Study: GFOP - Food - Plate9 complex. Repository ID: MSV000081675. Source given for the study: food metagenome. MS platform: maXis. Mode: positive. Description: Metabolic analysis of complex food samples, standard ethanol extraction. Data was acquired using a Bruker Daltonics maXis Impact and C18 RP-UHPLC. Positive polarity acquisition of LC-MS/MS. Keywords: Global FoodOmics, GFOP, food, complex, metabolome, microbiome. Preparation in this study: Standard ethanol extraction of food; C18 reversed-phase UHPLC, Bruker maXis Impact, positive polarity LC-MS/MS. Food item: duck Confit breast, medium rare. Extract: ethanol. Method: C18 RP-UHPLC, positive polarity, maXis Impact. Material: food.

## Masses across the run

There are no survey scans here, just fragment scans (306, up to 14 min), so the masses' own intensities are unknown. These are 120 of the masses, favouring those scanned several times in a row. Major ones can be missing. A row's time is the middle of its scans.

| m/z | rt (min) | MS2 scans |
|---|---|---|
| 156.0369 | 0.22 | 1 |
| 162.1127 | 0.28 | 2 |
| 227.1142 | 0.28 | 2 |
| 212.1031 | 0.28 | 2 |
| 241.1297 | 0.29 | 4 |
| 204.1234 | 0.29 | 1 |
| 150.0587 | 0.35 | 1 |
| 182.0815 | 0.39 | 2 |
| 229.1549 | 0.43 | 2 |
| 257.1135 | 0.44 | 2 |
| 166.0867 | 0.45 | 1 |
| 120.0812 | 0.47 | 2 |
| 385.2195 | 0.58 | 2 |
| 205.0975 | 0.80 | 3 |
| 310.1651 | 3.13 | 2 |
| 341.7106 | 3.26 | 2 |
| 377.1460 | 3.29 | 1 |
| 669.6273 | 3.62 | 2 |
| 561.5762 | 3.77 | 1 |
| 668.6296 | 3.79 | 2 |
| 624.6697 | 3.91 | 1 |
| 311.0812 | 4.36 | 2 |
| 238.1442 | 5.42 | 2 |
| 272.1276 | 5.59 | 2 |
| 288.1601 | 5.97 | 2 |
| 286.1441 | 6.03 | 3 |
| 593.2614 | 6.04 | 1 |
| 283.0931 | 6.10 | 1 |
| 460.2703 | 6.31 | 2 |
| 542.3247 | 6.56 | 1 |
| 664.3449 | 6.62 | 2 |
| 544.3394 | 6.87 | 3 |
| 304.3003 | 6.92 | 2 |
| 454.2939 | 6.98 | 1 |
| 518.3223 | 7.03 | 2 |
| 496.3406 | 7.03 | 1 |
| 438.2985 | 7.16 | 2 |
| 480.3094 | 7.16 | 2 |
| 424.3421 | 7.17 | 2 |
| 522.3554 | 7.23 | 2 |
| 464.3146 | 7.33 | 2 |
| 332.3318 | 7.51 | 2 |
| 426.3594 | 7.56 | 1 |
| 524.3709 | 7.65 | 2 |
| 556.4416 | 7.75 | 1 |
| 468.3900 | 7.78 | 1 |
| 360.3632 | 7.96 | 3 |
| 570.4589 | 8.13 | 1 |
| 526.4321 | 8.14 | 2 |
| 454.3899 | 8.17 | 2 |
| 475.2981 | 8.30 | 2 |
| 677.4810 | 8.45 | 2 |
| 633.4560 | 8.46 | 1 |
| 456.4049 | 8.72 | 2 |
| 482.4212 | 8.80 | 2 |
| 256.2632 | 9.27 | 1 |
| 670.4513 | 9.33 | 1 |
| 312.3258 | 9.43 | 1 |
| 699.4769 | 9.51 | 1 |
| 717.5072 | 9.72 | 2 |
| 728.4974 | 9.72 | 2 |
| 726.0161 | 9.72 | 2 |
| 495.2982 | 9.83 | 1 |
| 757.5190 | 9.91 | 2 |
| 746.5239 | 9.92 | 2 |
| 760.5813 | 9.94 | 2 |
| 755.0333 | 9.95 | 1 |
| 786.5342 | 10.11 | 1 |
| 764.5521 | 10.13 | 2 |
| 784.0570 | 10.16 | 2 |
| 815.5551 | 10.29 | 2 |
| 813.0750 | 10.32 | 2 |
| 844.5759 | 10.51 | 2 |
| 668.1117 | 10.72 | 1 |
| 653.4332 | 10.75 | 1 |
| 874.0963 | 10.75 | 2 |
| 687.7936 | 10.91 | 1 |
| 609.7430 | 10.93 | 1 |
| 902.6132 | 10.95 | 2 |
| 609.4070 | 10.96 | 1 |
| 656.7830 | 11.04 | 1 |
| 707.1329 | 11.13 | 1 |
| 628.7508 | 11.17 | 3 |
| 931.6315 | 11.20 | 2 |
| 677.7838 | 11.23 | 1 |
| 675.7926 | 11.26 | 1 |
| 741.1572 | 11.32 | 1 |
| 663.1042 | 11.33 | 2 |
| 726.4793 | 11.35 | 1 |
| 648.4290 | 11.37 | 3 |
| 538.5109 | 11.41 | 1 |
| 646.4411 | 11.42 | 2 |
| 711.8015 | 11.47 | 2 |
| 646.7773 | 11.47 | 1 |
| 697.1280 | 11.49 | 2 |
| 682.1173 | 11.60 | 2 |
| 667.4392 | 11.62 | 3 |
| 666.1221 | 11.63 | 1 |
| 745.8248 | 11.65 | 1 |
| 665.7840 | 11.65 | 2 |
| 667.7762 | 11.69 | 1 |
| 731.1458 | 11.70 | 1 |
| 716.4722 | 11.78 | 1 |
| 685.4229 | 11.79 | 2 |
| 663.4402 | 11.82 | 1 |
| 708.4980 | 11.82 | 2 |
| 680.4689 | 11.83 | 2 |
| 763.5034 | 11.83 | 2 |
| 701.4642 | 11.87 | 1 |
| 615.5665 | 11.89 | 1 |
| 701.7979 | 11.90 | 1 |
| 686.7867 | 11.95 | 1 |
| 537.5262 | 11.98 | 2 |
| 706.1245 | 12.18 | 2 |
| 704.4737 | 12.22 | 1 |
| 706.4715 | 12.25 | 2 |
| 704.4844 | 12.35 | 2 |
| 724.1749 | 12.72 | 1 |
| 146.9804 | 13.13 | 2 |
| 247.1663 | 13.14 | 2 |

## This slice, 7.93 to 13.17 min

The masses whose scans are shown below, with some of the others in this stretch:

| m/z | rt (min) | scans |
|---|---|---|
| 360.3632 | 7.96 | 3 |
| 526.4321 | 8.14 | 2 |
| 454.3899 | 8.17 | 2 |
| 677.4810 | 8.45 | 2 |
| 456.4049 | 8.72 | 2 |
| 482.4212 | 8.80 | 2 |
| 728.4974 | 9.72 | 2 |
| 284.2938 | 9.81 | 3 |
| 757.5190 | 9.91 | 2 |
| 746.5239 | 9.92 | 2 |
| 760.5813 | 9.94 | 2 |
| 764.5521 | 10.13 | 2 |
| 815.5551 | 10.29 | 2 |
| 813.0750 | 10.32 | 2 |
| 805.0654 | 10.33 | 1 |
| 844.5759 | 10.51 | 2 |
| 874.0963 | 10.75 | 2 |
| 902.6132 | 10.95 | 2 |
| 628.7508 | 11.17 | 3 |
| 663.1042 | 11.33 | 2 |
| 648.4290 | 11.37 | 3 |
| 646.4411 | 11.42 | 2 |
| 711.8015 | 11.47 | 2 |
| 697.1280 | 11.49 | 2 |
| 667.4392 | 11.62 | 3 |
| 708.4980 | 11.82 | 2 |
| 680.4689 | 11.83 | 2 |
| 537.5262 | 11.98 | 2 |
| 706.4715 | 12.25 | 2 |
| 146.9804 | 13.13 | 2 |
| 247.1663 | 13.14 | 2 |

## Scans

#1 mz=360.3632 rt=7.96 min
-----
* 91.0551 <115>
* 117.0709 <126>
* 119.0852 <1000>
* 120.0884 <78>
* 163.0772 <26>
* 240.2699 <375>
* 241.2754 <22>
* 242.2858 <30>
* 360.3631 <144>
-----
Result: The ion is C25H46N+. This scan alone may not settle the call. Estimated probability 0.97.
Peak assignments: 360.3631 C25H46N+ (precursor) | 240.2699 C16H34N+ | 119.0852 C9H11+ | 117.0709 C9H9+ | 91.0551 C7H7+

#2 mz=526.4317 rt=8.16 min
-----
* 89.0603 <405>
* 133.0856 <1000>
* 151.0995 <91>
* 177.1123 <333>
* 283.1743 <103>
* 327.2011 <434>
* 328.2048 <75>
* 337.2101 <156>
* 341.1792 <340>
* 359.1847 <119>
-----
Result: Likely formula C27H56O8 ([M+NH4]+, ion C27H60NO8+). Estimated probability 0.92. Likely class: Organooxygen compounds. This scan alone may not settle the call.
Peak assignments: 327.2011 C14H31O8+
Candidates for C27H56O8 [M+NH4]+, with the chance of each: CCCCCCCCCCCCCOCCOCCOCCOCCOCCOCCOCCO: 15% | CCCCCCCCCCCC(C)OCCOCCOCCOCCOCCOCCOCCO (in silico): 8% | none of these: 77%

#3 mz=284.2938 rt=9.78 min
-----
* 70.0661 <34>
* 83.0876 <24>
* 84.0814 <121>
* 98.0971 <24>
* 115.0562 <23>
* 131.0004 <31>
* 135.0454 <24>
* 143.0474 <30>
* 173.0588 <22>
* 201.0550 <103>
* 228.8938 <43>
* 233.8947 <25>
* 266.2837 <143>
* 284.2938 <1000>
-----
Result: Losses from the precursor: H2O to 266.2837. Low-mass fragments fit 98.0971 C6H12N+, 84.0814 C5H10N+, 70.0661 C4H8N+.

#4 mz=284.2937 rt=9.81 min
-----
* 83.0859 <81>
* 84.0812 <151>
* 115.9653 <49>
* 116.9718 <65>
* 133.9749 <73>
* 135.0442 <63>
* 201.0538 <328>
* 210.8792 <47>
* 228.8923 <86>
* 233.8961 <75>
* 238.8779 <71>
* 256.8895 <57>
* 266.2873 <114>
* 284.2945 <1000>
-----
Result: The ion is C18H38NO+. This scan alone may not settle the call.

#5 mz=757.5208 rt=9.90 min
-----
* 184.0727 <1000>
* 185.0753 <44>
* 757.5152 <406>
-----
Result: Tentative composition C41H75NO9P+. The selected precursor is its M+1 isotope peak.

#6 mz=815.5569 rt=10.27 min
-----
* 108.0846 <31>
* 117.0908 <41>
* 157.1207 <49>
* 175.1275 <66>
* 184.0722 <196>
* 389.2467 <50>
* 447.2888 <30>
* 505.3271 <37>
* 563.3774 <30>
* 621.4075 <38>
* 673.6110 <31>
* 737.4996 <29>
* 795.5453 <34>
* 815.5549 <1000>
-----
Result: Not annotated.

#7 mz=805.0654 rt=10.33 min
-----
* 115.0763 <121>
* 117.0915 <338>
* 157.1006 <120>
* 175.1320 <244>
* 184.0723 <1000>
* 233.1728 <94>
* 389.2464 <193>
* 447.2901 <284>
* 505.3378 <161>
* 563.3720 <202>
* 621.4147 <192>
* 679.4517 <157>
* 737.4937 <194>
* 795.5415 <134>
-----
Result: Low-mass fragments fit 117.0915 C6H13O2+, 115.0763 C6H11O2+.

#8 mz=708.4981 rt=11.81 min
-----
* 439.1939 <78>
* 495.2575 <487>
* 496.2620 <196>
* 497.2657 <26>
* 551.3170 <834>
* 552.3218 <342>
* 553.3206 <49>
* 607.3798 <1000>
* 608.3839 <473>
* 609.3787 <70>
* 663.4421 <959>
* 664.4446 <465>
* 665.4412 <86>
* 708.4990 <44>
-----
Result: Ranked ion formulas (unconfirmed): C40H71NO7P+ 0.52. Top candidate: [M+H]+ of C40H70NO7P. Assuming C40H71NO7P+: assigned product ions: 663.4421 C38H64O7P+, 607.3798 C34H56O7P+, 551.3170 C30H48O7P+. Losses from the precursor: C2H7N to 663.4421.

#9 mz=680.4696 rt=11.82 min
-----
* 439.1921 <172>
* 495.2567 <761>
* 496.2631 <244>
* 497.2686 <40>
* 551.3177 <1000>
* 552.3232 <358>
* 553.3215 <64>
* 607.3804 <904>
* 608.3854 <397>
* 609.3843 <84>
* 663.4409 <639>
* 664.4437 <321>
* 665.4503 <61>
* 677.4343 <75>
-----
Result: Ranked ion formulas (unconfirmed): C45H62NO4+ 0.66. Top candidate: [M+NH4]+ of C45H58O4. Assuming C45H62NO4+: assigned product ions: 663.4409 C45H59O4+, 607.3804 C41H51O4+, 551.3177 C37H43O4+, 495.2567 C33H35O4+, 439.1921 C29H27O4+.

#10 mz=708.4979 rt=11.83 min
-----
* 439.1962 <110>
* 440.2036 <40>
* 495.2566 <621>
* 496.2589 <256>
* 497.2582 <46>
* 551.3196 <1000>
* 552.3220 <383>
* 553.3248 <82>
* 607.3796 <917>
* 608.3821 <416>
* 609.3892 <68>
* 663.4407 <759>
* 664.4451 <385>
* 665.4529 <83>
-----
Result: Ranked ion formulas (unconfirmed): C47H66NO4+ 0.08. Losses from the precursor: C2H7N to 663.4407.

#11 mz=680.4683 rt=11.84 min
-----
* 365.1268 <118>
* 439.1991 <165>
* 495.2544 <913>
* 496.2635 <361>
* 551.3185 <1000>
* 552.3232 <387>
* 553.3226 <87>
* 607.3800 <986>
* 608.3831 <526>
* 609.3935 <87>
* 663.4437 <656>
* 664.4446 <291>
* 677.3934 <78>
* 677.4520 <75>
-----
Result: Ranked ion formulas (unconfirmed): C45H62NO4+ 0.68. Top candidate: [M+NH4]+ of C45H58O4. Assuming C45H62NO4+: fragment formulas: 663.4437 C45H59O4+, 609.3935 C41H53O4+, 607.3800 C41H51O4+, 551.3185 C37H43O4+, 495.2544 C33H35O4+. Losses from the precursor: NH3 to 663.4437.

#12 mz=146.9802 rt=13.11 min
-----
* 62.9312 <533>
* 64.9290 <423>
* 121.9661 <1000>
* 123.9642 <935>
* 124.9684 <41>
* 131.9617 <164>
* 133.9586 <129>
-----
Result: Reads as inorganic or metal-containing ion. Estimated probability 0.80.

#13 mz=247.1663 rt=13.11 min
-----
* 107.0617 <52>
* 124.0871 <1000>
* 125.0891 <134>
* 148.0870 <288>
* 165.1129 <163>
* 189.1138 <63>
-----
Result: Tentative composition C12H19N6+. Estimated probability 0.74.
Peak assignments: 189.1138 C10H13N4+ | 148.0870 C8H10N3+ | 124.0871 C6H10N3+ | 107.0617 C6H7N2+

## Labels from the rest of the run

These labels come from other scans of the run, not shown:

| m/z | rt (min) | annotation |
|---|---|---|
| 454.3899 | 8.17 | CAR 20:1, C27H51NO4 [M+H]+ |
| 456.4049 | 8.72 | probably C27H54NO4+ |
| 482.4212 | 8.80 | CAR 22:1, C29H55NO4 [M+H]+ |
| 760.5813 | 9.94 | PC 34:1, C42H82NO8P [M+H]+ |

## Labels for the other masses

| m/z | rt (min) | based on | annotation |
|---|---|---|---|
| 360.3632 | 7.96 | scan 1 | probably C25H46N+ |
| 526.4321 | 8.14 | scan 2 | probably C27H56O8 [M+NH4]+ |
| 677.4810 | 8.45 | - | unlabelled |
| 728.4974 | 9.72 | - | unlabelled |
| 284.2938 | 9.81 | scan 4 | probably C18H38NO+ |
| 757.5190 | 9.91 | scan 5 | perhaps an isotope peak of C41H75NO9P+ |
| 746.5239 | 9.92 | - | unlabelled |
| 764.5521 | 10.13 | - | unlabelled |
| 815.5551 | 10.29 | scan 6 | unlabelled |
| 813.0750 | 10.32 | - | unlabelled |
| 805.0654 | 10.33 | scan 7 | unlabelled |
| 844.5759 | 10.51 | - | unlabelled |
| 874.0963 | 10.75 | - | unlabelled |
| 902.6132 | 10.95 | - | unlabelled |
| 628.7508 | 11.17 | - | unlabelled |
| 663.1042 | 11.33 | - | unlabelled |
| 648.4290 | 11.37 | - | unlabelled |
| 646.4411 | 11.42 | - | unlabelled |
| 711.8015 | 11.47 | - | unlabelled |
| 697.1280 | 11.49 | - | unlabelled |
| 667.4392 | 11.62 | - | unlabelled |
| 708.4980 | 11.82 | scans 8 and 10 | unlabelled |
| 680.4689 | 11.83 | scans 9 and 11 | unlabelled |
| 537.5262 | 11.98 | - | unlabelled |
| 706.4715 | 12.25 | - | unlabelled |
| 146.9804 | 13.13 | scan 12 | probably an inorganic or metal-containing ion |
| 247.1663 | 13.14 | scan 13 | tentatively C12H19N6+ |